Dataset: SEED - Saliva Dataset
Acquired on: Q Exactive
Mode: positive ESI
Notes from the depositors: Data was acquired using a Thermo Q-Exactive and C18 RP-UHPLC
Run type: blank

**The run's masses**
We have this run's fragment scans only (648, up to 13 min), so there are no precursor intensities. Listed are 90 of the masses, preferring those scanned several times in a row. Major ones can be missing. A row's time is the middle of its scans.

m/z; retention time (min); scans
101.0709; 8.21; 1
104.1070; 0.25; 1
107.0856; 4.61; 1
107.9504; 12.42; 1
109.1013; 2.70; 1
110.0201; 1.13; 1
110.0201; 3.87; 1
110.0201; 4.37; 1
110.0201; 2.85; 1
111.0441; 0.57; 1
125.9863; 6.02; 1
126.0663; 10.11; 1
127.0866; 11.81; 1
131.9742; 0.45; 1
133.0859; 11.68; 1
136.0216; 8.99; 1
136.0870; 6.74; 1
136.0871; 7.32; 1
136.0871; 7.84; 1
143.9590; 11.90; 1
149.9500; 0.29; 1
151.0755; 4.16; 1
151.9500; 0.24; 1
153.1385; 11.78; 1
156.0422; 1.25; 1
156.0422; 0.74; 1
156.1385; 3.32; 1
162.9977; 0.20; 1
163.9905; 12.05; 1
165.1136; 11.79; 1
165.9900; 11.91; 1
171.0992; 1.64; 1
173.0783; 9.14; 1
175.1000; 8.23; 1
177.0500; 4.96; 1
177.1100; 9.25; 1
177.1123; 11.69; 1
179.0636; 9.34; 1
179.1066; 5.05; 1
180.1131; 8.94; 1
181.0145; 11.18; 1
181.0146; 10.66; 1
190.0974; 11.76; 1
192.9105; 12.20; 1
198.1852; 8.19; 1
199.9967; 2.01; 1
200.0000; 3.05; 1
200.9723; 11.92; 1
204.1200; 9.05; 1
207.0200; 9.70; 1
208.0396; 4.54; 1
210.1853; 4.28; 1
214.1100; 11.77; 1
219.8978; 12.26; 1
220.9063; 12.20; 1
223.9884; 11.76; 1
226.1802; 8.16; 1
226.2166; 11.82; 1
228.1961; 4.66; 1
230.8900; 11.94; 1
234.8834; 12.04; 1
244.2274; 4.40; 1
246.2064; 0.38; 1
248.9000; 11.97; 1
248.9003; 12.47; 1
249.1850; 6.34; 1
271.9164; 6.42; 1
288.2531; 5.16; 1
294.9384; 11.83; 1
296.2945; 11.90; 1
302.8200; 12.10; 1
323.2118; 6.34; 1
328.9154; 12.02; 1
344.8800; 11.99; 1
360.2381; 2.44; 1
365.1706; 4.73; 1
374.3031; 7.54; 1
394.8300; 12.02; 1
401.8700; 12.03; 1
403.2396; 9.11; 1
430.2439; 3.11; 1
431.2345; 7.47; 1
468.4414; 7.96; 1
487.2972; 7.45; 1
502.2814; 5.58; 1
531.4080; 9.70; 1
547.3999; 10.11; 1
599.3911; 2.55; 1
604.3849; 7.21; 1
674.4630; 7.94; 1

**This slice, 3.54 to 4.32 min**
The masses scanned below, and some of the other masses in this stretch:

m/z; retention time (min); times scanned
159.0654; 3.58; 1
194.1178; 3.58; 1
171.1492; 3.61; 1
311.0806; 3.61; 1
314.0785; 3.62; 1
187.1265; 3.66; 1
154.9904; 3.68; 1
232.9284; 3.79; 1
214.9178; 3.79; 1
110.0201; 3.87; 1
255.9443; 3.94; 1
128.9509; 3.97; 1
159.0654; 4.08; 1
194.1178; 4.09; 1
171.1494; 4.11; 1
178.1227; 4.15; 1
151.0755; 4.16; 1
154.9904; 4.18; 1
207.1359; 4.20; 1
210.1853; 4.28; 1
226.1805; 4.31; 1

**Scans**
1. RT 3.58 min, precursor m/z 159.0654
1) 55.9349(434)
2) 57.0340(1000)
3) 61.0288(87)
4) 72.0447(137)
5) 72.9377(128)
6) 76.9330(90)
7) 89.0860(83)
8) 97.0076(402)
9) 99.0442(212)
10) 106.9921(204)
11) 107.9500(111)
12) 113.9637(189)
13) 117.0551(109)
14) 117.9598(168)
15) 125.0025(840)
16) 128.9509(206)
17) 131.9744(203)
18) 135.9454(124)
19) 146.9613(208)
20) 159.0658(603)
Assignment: Tentative composition C7H11O4+. A better scan would help confirm this.

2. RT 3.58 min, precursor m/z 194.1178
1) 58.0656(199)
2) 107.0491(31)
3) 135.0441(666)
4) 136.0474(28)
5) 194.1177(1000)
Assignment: Tentatively (4-carboxyphenyl)methyl-trimethylazanium, C[N+](C)(C)Cc1ccc(C(=O)O)cc1 (C11H16NO2, [M]+). Estimated probability 0.58.
Possible structures for C11H16NO2 [M]+ (probability):
  58% (4-carboxyphenyl)methyl-trimethylazanium, C[N+](C)(C)Cc1ccc(C(=O)O)cc1
  6% (3-carboxyphenyl)methyl-trimethylazanium, C[N+](C)(C)Cc1cccc(C(=O)O)c1
  36% none of these
Peak assignments:
  58.0656 C3H8N+ loss of C8H8O2
  107.0491 C7H7O+ loss of C4H9NO
  135.0441 C8H7O2+ loss of C3H9N
  194.1177 C11H16NO2+ precursor

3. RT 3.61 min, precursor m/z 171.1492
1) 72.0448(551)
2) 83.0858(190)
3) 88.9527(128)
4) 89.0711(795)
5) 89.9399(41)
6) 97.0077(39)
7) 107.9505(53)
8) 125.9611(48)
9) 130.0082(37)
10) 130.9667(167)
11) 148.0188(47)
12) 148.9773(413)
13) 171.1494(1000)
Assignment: Likely formula C9H18N2O ([M+H]+, ion C9H19N2O+). Estimated probability 0.88.
Possible structures for C9H18N2O [M+H]+ (probability):
  49% 3-Cyclohexyl-1,1-dimethylurea, CN(C)C(=O)NC1CCCCC1
  51% none of these
Peak assignments:
  72.0448 C3H6NO+ loss of C6H13N
  83.0858 C6H11+ loss of C3H8N2O
  89.0711 C3H9N2O+ loss of C6H10
  171.1494 C9H19N2O+ precursor

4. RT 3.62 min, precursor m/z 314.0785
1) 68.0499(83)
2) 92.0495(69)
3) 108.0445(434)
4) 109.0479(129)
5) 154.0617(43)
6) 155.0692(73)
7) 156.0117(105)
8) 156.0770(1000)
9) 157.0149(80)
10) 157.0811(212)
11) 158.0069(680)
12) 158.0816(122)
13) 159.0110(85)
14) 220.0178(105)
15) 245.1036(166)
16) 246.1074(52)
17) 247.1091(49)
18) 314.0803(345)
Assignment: Small ions: 158.0816 C7H12NO3+, 156.0770 C6H10N3O2+, 108.0445 C6H6NO+, 92.0495 C6H6N+, 68.0499 C4H6N+.

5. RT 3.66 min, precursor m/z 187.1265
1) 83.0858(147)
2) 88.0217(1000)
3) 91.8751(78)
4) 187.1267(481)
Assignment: Likely formula C9H18N2S ([M+H]+, ion C9H19N2S+). Estimated probability 0.90.
Possible structures for C9H18N2S [M+H]+ (probability):
  5% 3-cyclohexyl-1,1-dimethylthiourea, CN(C)C(=S)NC1CCCCC1
  3% CSCC(N)=NC1CCCCC1 (in silico)
  3% N,4-diethyl-4-methyl-1,3-thiazinan-2-imine, CCN=C1NC(C)(CC)CCS1
  89% none of these
Peak assignments:
  83.0858 C6H11+ loss of C3H8N2S
  88.0217 C3H6NS+ loss of C6H13N
  187.1267 C9H19N2S+ precursor

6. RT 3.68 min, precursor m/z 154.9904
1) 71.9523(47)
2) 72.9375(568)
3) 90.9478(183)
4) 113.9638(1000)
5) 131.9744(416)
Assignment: Likely inorganic or metal-containing ion. Estimated probability 0.80.

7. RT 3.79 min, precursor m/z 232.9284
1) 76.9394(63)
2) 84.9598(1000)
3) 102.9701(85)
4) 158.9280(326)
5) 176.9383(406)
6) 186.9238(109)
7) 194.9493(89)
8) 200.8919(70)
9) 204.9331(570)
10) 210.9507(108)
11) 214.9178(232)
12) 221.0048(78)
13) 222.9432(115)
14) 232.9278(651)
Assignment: Likely inorganic or metal-containing ion. Estimated probability 0.80.

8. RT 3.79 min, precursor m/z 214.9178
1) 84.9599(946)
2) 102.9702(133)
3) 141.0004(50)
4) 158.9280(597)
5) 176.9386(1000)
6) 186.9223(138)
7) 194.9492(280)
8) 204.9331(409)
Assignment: Likely inorganic or metal-containing ion. Estimated probability 0.80.

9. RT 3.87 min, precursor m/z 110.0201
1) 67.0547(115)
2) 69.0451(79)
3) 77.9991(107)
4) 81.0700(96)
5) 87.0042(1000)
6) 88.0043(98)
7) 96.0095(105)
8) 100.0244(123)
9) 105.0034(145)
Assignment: Likely inorganic or metal-containing ion. Estimated probability 0.91.

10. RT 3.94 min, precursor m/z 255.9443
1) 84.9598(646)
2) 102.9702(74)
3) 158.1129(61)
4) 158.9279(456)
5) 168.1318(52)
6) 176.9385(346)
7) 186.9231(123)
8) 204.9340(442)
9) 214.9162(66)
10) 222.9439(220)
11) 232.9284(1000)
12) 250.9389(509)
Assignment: Likely inorganic or metal-containing ion. Estimated probability 0.80.

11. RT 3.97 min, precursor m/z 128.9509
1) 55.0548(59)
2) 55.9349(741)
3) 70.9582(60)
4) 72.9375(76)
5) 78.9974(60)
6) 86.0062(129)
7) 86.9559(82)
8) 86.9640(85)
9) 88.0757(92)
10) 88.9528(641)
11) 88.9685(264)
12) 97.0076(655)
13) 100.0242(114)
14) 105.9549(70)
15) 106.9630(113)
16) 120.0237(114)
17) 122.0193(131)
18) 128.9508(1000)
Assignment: Likely inorganic or metal-containing ion. Estimated probability 0.80.

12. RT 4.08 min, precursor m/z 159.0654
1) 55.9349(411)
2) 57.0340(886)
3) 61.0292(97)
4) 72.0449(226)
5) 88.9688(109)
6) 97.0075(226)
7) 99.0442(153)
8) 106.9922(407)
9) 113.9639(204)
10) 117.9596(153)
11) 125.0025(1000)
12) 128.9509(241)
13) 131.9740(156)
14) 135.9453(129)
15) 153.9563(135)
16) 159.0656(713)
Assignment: The ion is C7H11O4+. A better scan would help confirm this.

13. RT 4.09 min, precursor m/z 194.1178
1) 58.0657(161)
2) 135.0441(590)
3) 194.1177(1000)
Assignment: Tentatively (4-carboxyphenyl)methyl-trimethylazanium, C[N+](C)(C)Cc1ccc(C(=O)O)cc1 (C11H16NO2, [M]+). Estimated probability 0.58.
Possible structures for C11H16NO2 [M]+ (probability):
  58% (4-carboxyphenyl)methyl-trimethylazanium, C[N+](C)(C)Cc1ccc(C(=O)O)cc1
  6% (3-carboxyphenyl)methyl-trimethylazanium, C[N+](C)(C)Cc1cccc(C(=O)O)c1
  36% none of these
Peak assignments:
  58.0657 C3H8N+ loss of C8H8O2
  135.0441 C8H7O2+ loss of C3H9N
  194.1177 C11H16NO2+ precursor

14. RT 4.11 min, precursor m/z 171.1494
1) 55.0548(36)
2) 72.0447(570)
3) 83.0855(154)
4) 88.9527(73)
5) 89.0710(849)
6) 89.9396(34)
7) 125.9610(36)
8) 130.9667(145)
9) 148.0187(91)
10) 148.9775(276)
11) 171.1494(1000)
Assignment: Likely formula C9H18N2O ([M+H]+, ion C9H19N2O+). Estimated probability 0.88.
Possible structures for C9H18N2O [M+H]+ (probability):
  49% 3-Cyclohexyl-1,1-dimethylurea, CN(C)C(=O)NC1CCCCC1
  51% none of these
Peak assignments:
  55.0548 C4H7+ loss of C5H12N2O
  72.0447 C3H6NO+ loss of C6H13N
  83.0855 C6H11+ loss of C3H8N2O
  89.0710 C3H9N2O+ loss of C6H10
  171.1494 C9H19N2O+ precursor

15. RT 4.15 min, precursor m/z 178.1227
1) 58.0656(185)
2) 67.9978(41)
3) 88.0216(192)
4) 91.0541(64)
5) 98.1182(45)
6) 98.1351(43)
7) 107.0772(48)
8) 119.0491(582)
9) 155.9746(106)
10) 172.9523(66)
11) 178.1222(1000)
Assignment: The ion is C11H16NO+. A better scan would help confirm this. Estimated probability 0.98.
Peak assignments:
  58.0656 C3H8N+ loss of C8H8O
  91.0541 C7H7+ loss of C4H9NO
  119.0491 C8H7O+ loss of C3H9N
  178.1222 C11H16NO+ precursor

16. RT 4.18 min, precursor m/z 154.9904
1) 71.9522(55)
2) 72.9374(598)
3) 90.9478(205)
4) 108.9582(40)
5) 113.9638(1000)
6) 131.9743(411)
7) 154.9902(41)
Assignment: Likely inorganic or metal-containing ion. Estimated probability 0.80.

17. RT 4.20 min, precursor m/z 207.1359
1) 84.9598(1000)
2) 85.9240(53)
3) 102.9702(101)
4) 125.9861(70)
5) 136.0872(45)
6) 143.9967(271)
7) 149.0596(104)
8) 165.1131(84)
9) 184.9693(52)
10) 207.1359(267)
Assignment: The ion is C11H20NaO2+. Another ion of the same compound would help confirm this. Much of the strong signal is not assigned to this ion.

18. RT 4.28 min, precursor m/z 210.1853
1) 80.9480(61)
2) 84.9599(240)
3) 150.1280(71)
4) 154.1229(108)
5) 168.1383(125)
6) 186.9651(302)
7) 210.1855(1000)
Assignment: Tentative composition C13H24NO+. A better scan would help confirm this.

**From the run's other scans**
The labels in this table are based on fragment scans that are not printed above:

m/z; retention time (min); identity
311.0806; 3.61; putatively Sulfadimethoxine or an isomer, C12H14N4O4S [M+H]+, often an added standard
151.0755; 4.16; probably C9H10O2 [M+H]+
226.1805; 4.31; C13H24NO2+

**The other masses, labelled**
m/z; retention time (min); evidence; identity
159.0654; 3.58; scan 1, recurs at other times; tentatively C7H11O4+ (perhaps background, or a peak's tail)
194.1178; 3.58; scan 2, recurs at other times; tentatively (4-carboxyphenyl)methyl-trimethylazanium, C11H16NO2 [M]+, usually a lab contaminant (perhaps background, or a peak's tail)
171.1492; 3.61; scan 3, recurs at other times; probably C9H18N2O [M+H]+ (perhaps background, or a peak's tail)
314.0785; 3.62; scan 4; unlabelled
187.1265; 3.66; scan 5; probably C9H18N2S [M+H]+
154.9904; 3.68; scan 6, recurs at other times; probably an inorganic or metal-containing ion (perhaps background, or a peak's tail)
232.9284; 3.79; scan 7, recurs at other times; probably an inorganic or metal-containing ion (perhaps background, or a peak's tail)
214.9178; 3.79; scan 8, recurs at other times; probably an inorganic or metal-containing ion (perhaps background, or a peak's tail)
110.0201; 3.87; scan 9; probably an inorganic or metal-containing ion
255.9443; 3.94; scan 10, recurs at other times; probably an inorganic or metal-containing ion (perhaps background, or a peak's tail)
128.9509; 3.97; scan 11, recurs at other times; probably an inorganic or metal-containing ion (perhaps background, or a peak's tail)
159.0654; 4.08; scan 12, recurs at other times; probably C7H11O4+ (perhaps background, or a peak's tail)
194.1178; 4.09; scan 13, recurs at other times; tentatively (4-carboxyphenyl)methyl-trimethylazanium, C11H16NO2 [M]+, usually a lab contaminant (perhaps background, or a peak's tail)
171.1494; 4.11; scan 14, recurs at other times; probably C9H18N2O [M+H]+ (perhaps background, or a peak's tail)
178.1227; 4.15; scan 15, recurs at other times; probably C11H16NO+ (perhaps background, or a peak's tail)
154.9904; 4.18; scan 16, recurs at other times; probably an inorganic or metal-containing ion (perhaps background, or a peak's tail)
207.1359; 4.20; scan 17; probably C11H20NaO2+ (the spectrum may be mixed)
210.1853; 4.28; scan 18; tentatively C13H24NO+